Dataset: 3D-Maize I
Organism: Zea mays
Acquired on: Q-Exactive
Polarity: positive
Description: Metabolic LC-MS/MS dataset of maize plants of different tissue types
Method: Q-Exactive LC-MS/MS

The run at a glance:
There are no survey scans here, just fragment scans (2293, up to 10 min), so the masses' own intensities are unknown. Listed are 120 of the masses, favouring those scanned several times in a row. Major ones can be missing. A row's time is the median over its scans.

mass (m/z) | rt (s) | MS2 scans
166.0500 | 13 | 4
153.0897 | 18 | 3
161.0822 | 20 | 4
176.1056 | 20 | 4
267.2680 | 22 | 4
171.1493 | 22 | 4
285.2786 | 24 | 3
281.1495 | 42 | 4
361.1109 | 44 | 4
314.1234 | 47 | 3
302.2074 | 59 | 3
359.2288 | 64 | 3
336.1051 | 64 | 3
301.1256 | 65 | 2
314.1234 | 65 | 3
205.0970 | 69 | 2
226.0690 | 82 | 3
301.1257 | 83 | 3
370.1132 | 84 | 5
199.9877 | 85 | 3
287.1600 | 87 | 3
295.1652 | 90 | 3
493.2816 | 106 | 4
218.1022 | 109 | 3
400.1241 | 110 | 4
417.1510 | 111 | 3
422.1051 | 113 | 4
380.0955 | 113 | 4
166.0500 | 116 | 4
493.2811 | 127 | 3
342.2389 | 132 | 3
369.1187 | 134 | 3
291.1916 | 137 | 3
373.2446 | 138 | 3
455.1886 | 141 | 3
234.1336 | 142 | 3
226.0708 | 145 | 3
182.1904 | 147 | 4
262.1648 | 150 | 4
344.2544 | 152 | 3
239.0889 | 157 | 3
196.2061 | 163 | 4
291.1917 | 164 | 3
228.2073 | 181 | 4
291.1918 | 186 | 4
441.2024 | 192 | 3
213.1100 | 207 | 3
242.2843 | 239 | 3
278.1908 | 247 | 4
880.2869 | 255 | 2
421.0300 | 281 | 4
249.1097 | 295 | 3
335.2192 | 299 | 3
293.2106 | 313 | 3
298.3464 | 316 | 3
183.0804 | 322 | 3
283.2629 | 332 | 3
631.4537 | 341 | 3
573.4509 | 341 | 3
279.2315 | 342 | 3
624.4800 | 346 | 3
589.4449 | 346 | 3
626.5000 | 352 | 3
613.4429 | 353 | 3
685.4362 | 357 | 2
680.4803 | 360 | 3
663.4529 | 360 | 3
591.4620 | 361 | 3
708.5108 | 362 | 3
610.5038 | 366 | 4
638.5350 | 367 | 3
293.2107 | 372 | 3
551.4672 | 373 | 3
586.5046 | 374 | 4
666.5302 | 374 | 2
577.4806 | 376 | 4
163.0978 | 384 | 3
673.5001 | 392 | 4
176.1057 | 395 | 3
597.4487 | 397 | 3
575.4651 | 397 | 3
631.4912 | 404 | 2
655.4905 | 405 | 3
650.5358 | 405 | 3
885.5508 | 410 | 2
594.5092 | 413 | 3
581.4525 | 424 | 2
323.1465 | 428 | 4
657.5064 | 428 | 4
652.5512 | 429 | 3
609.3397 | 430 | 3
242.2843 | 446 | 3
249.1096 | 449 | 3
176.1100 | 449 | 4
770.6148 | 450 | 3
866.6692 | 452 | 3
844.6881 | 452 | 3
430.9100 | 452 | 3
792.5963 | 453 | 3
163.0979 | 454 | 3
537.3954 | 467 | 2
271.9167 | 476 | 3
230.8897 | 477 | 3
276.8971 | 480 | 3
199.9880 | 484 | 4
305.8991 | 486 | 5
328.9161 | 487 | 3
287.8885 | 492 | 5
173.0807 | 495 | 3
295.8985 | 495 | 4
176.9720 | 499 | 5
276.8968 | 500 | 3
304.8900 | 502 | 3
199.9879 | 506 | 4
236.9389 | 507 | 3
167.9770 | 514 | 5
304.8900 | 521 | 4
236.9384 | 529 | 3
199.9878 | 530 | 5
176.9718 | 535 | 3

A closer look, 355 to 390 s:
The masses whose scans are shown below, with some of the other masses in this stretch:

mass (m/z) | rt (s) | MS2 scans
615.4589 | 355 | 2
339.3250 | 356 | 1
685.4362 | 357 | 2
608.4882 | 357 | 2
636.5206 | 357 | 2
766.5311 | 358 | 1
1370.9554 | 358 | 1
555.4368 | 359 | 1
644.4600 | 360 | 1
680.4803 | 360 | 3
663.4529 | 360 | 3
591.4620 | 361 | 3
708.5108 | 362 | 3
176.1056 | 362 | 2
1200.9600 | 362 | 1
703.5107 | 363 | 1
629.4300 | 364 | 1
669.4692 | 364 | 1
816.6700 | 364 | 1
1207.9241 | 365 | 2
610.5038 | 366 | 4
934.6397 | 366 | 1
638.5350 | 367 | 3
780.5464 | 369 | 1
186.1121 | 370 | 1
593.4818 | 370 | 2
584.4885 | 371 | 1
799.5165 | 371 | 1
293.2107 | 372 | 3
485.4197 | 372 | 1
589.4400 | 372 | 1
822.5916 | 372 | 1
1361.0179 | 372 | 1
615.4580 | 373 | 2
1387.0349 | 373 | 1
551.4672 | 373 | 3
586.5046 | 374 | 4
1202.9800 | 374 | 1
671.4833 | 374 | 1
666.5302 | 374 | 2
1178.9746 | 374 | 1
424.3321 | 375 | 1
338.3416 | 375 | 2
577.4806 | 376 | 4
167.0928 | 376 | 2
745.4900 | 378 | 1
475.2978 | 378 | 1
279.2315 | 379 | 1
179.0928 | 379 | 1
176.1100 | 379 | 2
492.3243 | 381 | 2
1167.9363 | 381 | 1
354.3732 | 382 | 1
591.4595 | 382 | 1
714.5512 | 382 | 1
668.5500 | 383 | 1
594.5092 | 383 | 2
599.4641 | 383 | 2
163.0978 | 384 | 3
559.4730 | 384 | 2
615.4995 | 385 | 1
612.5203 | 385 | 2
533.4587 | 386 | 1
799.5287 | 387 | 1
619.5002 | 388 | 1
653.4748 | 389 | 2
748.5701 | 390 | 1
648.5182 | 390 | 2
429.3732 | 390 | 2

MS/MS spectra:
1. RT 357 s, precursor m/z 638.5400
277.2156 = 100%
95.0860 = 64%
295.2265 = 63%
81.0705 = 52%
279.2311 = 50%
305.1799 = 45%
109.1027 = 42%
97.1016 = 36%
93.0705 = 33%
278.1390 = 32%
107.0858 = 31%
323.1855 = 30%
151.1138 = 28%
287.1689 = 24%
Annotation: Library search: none. No confident formula. Small ions: 107.0858 C8H11+, 97.1016 C7H13+, 95.0860 C7H11+, 93.0705 C7H9+, 81.0705 C6H9+.

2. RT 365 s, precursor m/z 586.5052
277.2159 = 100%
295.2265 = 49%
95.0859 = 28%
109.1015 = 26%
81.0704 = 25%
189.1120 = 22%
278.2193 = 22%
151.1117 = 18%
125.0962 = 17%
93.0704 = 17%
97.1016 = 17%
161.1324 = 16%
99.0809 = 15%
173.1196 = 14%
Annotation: C34H68NO6+; most likely C34H64O6 as [M+NH4]+. No structure assigned. Likely class: Fatty Acyls.
Assigned peaks:
m/z 81.0704 C6H9+
m/z 93.0704 C7H9+
m/z 95.0859 C7H11+
m/z 97.1016 C7H13+
m/z 99.0809 C6H11O+
m/z 109.1015 C8H13+
m/z 125.0962 C8H13O+
m/z 151.1117 C10H15O+
m/z 161.1324 C12H17+
m/z 173.1196 C12H15N+•
m/z 189.1120 C9H17O4+
m/z 295.2265 C18H31O3+

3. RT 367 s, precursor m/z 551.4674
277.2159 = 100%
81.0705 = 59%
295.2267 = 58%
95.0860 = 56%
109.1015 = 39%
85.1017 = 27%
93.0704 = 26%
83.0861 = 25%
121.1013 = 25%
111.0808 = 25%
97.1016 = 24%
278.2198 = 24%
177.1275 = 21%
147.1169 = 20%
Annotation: Elutes with scan 2, and the two masses fit one molecule, C34H64O6, as [M+NH4]+ there and [M+H-H2O]+ here. The ion is then C34H63O5+.
Assigned peaks:
m/z 81.0705 C6H9+
m/z 83.0861 C6H11+
m/z 85.1017 C6H13+
m/z 93.0704 C7H9+
m/z 95.0860 C7H11+
m/z 97.1016 C7H13+
m/z 109.1015 C8H13+
m/z 111.0808 C7H11O+
m/z 121.1013 C9H13+
m/z 147.1169 C11H15+
m/z 177.1275 C12H17O+
m/z 277.2159 C18H29O2+
m/z 295.2267 C18H31O3+

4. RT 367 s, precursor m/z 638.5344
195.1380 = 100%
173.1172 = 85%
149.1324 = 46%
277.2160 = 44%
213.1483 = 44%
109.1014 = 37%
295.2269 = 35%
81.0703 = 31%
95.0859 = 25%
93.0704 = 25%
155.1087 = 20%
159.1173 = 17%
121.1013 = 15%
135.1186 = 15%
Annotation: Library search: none. Tentative formulas, best first: C38H72NO6+ 0.76. Under C38H72NO6+: assigned product ions: 295.2269 C18H31O3+, 277.2160 C18H29O2+, 213.1483 C12H21O3+, 195.1380 C12H19O2+, 173.1172 C9H17O3+, 159.1173 C12H15+, 149.1324 C11H17+, 121.1013 C9H13+, 109.1014 C8H13+, 95.0859 C7H11+, 93.0704 C7H9+, 81.0703 C6H9+.

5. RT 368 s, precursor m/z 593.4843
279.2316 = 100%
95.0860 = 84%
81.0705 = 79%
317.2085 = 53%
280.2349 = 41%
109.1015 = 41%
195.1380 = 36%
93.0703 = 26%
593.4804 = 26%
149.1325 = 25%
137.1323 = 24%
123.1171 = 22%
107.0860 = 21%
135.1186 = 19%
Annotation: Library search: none. No confident formula. Small ions: 149.1325 C11H17+, 137.1323 C10H17+, 123.1171 C9H15+, 109.1015 C8H13+, 107.0860 C8H11+, 95.0860 C7H11+, 93.0703 C7H9+, 81.0705 C6H9+.

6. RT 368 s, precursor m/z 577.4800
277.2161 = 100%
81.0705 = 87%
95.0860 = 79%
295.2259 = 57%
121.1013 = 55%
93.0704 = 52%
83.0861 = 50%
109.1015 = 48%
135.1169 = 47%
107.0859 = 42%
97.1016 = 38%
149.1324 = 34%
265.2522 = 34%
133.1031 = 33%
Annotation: Best ion formula, uncertain: C36H65O5+. This scan alone may not settle the call.
Assigned peaks:
m/z 81.0705 C6H9+
m/z 83.0861 C6H11+
m/z 93.0704 C7H9+
m/z 95.0860 C7H11+
m/z 97.1016 C7H13+
m/z 107.0859 C8H11+
m/z 109.1015 C8H13+
m/z 121.1013 C9H13+
m/z 135.1169 C10H15+
m/z 149.1324 C11H17+
m/z 277.2161 C18H29O2+

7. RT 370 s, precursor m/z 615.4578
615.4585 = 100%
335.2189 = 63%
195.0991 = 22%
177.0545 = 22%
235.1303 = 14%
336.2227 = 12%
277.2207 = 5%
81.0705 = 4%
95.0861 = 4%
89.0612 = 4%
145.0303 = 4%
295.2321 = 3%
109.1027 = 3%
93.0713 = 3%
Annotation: C36H64NaO6+; most likely C36H64O6 as [M+Na]+. No structure assigned.

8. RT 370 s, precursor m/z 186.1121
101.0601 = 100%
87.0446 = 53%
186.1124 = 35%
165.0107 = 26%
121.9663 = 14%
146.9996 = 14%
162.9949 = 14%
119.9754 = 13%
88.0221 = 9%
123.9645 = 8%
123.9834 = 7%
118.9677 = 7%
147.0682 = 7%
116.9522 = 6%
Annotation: Ion formula C9H16NO3+; adduct and structure open. This scan alone may not settle the call.
Assigned peaks:
m/z 87.0446 C4H7O2+
m/z 101.0601 C5H9O2+
m/z 186.1124 precursor

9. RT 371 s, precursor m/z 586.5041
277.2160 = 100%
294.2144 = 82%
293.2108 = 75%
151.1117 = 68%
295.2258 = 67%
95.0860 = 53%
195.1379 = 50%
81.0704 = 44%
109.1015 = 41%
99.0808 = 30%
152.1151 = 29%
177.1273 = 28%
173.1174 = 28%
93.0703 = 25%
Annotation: C34H68NO6+; most likely C34H64O6 as [M+NH4]+. No structure assigned. This scan alone may not settle the call.
Assigned peaks:
m/z 81.0704 C6H9+
m/z 93.0703 C7H9+
m/z 95.0860 C7H11+
m/z 99.0808 C6H11O+
m/z 109.1015 C8H13+
m/z 151.1117 C10H15O+
m/z 173.1174 C9H17O3+
m/z 177.1273 C12H17O+
m/z 195.1379 C12H19O2+
m/z 277.2160 C18H29O2+

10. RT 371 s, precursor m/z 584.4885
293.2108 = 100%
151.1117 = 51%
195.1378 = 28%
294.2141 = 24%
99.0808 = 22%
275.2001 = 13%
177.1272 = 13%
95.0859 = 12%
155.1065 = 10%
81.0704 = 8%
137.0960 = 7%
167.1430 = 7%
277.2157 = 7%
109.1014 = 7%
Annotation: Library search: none. No confident formula. Small ions: 109.1014 C8H13+, 99.0808 C6H11O+, 95.0859 C7H11+, 81.0704 C6H9+.

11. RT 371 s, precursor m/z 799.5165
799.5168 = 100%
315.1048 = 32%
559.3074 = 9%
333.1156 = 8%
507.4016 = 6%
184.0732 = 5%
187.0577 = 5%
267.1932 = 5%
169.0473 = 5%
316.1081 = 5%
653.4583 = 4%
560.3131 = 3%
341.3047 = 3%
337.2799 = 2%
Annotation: Best ion formula, uncertain: C41H76NaO13+.
Assigned peaks:
m/z 169.0473 C6H10NaO4+
m/z 187.0577 C6H12NaO5+
m/z 267.1932 C14H28NaO3+
m/z 315.1048 C12H20NaO8+
m/z 333.1156 C12H22NaO9+
m/z 341.3047 C21H41O3+
m/z 507.4016 C29H56NaO5+
m/z 799.5168 precursor

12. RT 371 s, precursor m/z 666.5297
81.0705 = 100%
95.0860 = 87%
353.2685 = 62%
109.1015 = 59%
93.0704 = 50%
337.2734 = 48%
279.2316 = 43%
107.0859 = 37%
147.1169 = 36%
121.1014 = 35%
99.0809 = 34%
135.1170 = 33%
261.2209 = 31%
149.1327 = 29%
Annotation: Best ion formula, uncertain: C39H72NO7+. Another ion of the same compound would help confirm this.
Assigned peaks:
m/z 81.0705 C6H9+
m/z 93.0704 C7H9+
m/z 95.0860 C7H11+
m/z 99.0809 C6H11O+
m/z 107.0859 C8H11+
m/z 109.1015 C8H13+
m/z 121.1014 C9H13+
m/z 135.1170 C10H15+
m/z 147.1169 C11H15+
m/z 149.1327 C11H17+
m/z 279.2316 C18H31O2+
m/z 337.2734 C21H37O3+
m/z 353.2685 C21H37O4+

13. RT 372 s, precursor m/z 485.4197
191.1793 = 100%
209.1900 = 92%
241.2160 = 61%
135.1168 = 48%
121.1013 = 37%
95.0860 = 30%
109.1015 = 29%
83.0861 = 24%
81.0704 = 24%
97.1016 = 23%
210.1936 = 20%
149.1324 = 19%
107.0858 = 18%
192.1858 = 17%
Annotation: C29H57O5+; most likely C29H56O5 as [M+H]+. No structure assigned.
Assigned peaks:
m/z 81.0704 C6H9+
m/z 83.0861 C6H11+
m/z 95.0860 C7H11+
m/z 97.1016 C7H13+
m/z 107.0858 C8H11+
m/z 109.1015 C8H13+
m/z 121.1013 C9H13+
m/z 135.1168 C10H15+
m/z 149.1324 C11H17+
m/z 191.1793 C14H23+
m/z 209.1900 C14H25O+
m/z 241.2160 C15H29O2+
Structure candidates for C29H56O5 [M+H]+, most likely first:
CCCCCCCCCCCC(O)CC(=O)OC(CCCCCCCCCCC)CC(=O)OC (in silico), p=0.11
none of these, p=0.89

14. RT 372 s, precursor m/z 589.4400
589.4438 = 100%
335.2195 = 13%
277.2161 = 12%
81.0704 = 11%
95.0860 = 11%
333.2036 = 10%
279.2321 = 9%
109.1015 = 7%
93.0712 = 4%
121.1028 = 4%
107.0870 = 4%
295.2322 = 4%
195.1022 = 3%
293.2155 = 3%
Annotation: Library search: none. No confident formula. Small ions: 109.1015 C8H13+, 95.0860 C7H11+, 81.0704 C6H9+.

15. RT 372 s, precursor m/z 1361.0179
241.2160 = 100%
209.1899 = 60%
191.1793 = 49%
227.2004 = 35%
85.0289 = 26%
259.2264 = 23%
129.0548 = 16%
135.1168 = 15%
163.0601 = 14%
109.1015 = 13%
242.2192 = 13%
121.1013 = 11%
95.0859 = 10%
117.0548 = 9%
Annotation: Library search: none. No confident formula. Small ions: 135.1168 C10H15+, 129.0548 C6H9O3+, 121.1013 C9H13+, 117.0548 C5H9O3+, 109.1015 C8H13+, 95.0859 C7H11+, 85.0289 C4H5O2+.

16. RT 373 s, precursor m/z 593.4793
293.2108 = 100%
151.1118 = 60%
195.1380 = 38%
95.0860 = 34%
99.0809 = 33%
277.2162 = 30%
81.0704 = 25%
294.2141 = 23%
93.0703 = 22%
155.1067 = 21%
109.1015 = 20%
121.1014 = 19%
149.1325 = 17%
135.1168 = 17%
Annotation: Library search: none. Tentative formulas, best first: C36H65O6+ 0.19. Small ions: 149.1325 C11H17+, 135.1168 C10H15+, 121.1014 C9H13+, 109.1015 C8H13+, 99.0809 C6H11O+, 95.0860 C7H11+, 93.0703 C7H9+, 81.0704 C6H9+.

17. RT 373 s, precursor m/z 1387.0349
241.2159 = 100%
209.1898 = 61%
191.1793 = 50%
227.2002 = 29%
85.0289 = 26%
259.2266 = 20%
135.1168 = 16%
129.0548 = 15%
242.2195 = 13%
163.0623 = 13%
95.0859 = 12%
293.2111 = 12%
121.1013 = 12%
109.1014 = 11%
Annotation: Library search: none. No confident formula. Small ions: 135.1168 C10H15+, 129.0548 C6H9O3+, 121.1013 C9H13+, 109.1014 C8H13+, 95.0859 C7H11+, 85.0289 C4H5O2+.

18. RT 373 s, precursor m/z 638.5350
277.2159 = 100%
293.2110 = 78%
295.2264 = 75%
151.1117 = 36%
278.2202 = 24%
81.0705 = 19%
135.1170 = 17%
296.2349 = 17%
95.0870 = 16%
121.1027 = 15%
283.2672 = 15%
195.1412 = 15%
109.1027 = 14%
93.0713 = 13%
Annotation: Best ion formula, uncertain: C38H72NO6+.
Assigned peaks:
m/z 81.0705 C6H9+
m/z 135.1170 C10H15+
m/z 151.1117 C10H15O+
m/z 277.2159 C18H29O2+
m/z 293.2110 C18H29O3+

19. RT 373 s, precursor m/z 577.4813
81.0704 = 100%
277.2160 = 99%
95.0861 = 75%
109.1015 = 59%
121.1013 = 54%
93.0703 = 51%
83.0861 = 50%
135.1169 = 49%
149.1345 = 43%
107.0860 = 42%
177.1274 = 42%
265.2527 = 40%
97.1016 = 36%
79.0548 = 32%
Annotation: Best ion formula, uncertain: C36H65O5+. This scan alone may not settle the call.
Assigned peaks:
m/z 79.0548 C6H7+
m/z 81.0704 C6H9+
m/z 83.0861 C6H11+
m/z 93.0703 C7H9+
m/z 95.0861 C7H11+
m/z 97.1016 C7H13+
m/z 107.0860 C8H11+
m/z 109.1015 C8H13+
m/z 121.1013 C9H13+
m/z 135.1169 C10H15+
m/z 177.1274 C12H17O+
m/z 265.2527 C18H33O+
m/z 277.2160 C18H29O2+

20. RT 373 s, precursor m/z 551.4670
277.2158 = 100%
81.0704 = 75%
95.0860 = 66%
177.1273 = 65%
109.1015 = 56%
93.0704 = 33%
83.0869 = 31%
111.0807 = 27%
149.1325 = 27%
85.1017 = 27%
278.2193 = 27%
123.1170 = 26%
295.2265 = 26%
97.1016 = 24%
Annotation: Elutes with scan 2, and the two masses fit one molecule, C34H64O6, as [M+NH4]+ there and [M+H-H2O]+ here. That would make the ion C34H63O5+.
Assigned peaks:
m/z 81.0704 C6H9+
m/z 85.1017 C6H13+
m/z 93.0704 C7H9+
m/z 95.0860 C7H11+
m/z 97.1016 C7H13+
m/z 109.1015 C8H13+
m/z 111.0807 C7H11O+
m/z 123.1170 C9H15+
m/z 149.1325 C11H17+
m/z 177.1273 C12H17O+
m/z 295.2265 C18H31O3+

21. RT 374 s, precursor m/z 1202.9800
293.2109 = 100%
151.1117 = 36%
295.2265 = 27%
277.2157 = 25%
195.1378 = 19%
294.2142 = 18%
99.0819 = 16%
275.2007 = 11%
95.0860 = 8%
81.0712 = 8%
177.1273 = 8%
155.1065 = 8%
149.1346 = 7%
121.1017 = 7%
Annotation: Best ion formula, uncertain: C72H132NO12+.
Assigned peaks:
m/z 95.0860 C7H11+
m/z 121.1017 C9H13+
m/z 151.1117 C10H15O+
m/z 155.1065 C9H15O2+
m/z 177.1273 C12H17O+
m/z 195.1378 C12H19O2+
m/z 275.2007 C18H27O2+
m/z 293.2109 C18H29O3+
m/z 295.2265 C18H31O3+

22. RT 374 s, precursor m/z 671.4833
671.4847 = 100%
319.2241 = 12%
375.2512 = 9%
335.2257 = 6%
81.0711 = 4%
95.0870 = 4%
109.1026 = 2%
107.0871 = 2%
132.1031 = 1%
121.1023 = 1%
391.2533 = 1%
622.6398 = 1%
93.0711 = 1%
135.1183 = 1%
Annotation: Best ion formula, uncertain: C39H68NaO7+.
Assigned peaks:
m/z 81.0711 C6H9+
m/z 93.0711 C7H9+
m/z 121.1023 C9H13+
m/z 319.2241 C18H32NaO3+
m/z 375.2512 C21H36NaO4+
m/z 671.4847 precursor

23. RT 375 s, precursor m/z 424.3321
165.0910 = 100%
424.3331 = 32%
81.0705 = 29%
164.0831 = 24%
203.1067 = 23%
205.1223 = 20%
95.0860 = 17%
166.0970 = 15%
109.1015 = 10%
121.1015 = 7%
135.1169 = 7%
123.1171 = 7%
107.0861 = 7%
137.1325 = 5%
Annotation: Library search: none. No confident formula. Small ions: 137.1325 C10H17+, 135.1169 C10H15+, 123.1171 C9H15+, 121.1015 C9H13+, 109.1015 C8H13+, 107.0861 C8H11+, 95.0860 C7H11+, 81.0705 C6H9+.

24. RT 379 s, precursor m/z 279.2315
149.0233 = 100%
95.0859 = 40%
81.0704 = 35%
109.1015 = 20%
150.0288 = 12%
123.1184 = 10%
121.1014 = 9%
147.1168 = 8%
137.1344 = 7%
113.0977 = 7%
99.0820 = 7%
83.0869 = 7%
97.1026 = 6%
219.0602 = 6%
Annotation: Ion formula C18H31O2+; adduct and structure open. This scan alone may not settle the call.

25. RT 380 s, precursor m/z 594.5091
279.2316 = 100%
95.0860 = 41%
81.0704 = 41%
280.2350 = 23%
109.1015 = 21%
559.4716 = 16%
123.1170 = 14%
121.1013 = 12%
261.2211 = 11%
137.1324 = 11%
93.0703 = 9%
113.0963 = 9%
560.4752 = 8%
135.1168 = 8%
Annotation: Best ion formula, uncertain: C36H68NO5+.
Assigned peaks:
m/z 81.0704 C6H9+
m/z 93.0703 C7H9+
m/z 95.0860 C7H11+
m/z 109.1015 C8H13+
m/z 113.0963 C7H13O+
m/z 121.1013 C9H13+
m/z 123.1170 C9H15+
m/z 135.1168 C10H15+
m/z 137.1324 C10H17+
m/z 261.2211 C18H29O+
m/z 279.2316 C18H31O2+
m/z 559.4716 C36H63O4+

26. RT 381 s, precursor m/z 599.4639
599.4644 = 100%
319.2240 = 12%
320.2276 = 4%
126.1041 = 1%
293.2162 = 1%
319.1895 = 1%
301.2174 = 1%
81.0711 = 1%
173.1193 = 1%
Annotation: C36H64NaO5+; most likely C36H64O5 as [M+Na]+. No structure assigned.
Assigned peaks:
m/z 81.0711 C6H9+
m/z 301.2174 C20H29O2+
m/z 319.1895 C17H28NaO4+
m/z 319.2240 C18H32NaO3+
m/z 599.4644 precursor

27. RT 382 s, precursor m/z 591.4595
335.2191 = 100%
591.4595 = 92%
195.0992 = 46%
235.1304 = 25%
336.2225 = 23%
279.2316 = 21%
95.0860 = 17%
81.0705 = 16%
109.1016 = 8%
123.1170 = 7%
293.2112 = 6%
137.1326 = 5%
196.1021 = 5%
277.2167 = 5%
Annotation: Best ion formula, uncertain: C34H64NaO6+.
Assigned peaks:
m/z 81.0705 C6H9+
m/z 95.0860 C7H11+
m/z 109.1016 C8H13+
m/z 123.1170 C9H15+
m/z 137.1326 C10H17+
m/z 195.0992 C9H16NaO3+
m/z 235.1304 C12H20NaO3+
m/z 277.2167 C18H29O2+
m/z 279.2316 C18H31O2+
m/z 293.2112 C18H29O3+
m/z 335.2191 C18H32NaO4+
m/z 591.4595 precursor

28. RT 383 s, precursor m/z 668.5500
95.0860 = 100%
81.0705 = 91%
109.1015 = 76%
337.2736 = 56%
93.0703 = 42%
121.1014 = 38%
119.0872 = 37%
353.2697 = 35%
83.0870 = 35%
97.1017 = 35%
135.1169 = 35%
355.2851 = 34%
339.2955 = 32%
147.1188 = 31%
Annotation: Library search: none. No confident formula. Small ions: 135.1169 C10H15+, 121.1014 C9H13+, 109.1015 C8H13+, 97.1017 C7H13+, 95.0860 C7H11+, 93.0703 C7H9+, 81.0705 C6H9+.

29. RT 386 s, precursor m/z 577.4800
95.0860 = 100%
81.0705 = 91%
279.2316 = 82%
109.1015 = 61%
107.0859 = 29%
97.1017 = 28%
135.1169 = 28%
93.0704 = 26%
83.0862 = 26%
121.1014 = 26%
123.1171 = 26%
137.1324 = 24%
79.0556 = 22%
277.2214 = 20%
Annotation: Best ion formula, uncertain: C36H65O5+.
Assigned peaks:
m/z 81.0705 C6H9+
m/z 83.0862 C6H11+
m/z 93.0704 C7H9+
m/z 95.0860 C7H11+
m/z 97.1017 C7H13+
m/z 107.0859 C8H11+
m/z 109.1015 C8H13+
m/z 121.1014 C9H13+
m/z 123.1171 C9H15+
m/z 135.1169 C10H15+
m/z 137.1324 C10H17+
m/z 279.2316 C18H31O2+

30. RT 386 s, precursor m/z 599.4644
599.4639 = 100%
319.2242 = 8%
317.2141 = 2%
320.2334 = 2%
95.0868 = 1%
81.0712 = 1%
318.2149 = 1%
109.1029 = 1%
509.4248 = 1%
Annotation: C36H64NaO5+; most likely C36H64O5 as [M+Na]+. No structure assigned. This scan alone may not settle the call.
Assigned peaks:
m/z 95.0868 C7H11+
m/z 319.2242 C18H32NaO3+
m/z 599.4639 precursor

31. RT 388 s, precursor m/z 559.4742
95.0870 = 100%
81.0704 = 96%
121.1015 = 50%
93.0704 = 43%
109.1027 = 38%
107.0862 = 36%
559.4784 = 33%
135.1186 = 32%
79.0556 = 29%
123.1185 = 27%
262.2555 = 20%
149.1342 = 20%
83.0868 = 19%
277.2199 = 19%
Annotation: Best ion formula, uncertain: C36H63O4+. This scan alone may not settle the call.

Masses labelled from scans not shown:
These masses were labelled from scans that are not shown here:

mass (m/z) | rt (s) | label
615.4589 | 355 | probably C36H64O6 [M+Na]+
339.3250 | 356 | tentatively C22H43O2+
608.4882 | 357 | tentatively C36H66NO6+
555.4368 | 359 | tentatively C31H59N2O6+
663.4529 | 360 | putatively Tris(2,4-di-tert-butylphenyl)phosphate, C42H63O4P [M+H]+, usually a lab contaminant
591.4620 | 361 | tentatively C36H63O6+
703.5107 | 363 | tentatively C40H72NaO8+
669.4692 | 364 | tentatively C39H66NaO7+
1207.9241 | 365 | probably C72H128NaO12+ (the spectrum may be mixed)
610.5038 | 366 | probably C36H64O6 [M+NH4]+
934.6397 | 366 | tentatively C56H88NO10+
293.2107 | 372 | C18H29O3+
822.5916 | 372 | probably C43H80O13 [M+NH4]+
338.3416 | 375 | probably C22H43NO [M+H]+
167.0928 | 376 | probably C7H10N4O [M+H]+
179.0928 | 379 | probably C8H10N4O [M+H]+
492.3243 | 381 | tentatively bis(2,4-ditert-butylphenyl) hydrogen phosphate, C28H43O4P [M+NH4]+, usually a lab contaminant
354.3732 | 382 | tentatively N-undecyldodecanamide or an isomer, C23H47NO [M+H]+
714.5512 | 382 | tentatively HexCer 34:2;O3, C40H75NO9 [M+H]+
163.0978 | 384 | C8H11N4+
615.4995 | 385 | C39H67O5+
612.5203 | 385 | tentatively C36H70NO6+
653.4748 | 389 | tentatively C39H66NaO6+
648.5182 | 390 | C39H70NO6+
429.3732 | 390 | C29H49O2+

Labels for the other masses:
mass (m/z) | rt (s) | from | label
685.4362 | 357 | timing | probably [M+Na]+ of the molecule that gives 663.4529 (putatively Tris(2,4-di-tert-butylphenyl)phosphate), usually a lab contaminant
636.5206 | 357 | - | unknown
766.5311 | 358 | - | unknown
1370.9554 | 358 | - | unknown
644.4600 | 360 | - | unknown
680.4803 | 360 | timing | probably [M+NH4]+ of the molecule that gives 663.4529 (putatively Tris(2,4-di-tert-butylphenyl)phosphate), usually a lab contaminant
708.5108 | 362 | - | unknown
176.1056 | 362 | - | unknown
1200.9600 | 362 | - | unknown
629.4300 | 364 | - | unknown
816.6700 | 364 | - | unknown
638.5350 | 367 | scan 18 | tentatively C38H72NO6+
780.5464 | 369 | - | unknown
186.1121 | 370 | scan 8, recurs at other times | probably C9H16NO3+ (perhaps background, or a peak's tail)
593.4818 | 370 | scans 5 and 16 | unknown
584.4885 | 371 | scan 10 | unknown
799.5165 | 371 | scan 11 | tentatively C41H76NaO13+
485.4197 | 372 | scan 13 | probably C29H56O5 [M+H]+
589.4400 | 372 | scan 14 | unknown
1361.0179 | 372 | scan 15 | unknown
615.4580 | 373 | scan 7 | probably C36H64O6 [M+Na]+
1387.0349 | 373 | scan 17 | unknown
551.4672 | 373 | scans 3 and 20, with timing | probably [M+H-H2O]+ of the molecule that gives 586.5046 (C34H64O6)
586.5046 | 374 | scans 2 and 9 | probably C34H64O6 [M+NH4]+
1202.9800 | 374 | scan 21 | tentatively C72H132NO12+
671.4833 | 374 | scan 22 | tentatively C39H68NaO7+
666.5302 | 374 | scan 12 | tentatively C39H72NO7+
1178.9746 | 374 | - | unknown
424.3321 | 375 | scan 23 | unknown
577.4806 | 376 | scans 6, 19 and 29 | tentatively C36H65O5+
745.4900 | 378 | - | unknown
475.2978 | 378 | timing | probably [M+H]+ of the molecule that gives 492.3243 (C28H43O4P), usually a lab contaminant
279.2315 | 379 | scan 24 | probably C18H31O2+
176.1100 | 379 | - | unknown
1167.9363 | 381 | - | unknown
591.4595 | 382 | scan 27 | tentatively C34H64NaO6+
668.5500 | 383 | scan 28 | unknown
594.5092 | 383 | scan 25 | tentatively C36H68NO5+
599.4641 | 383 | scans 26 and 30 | probably C36H64O5 [M+Na]+
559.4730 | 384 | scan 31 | tentatively C36H63O4+
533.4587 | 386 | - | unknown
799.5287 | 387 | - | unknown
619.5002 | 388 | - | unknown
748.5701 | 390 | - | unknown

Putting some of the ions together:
- At 360 s, 3 masses probably come from one molecule, putatively Tris(2,4-di-tert-butylphenyl)phosphate (C42H63O4P), usually a lab contaminant: 663.4529 [M+H]+, 685.4362 [M+Na]+ and 680.4803 [M+NH4]+.
- At 374 s, 2 masses probably come from one molecule, C34H64O6: 586.5046 [M+NH4]+ and 551.4672 [M+H-H2O]+.
- At 381 s, 2 masses probably come from one molecule, tentatively bis(2,4-ditert-butylphenyl) hydrogen phosphate (C28H43O4P), usually a lab contaminant: 492.3243 [M+NH4]+ and 475.2978 [M+H]+.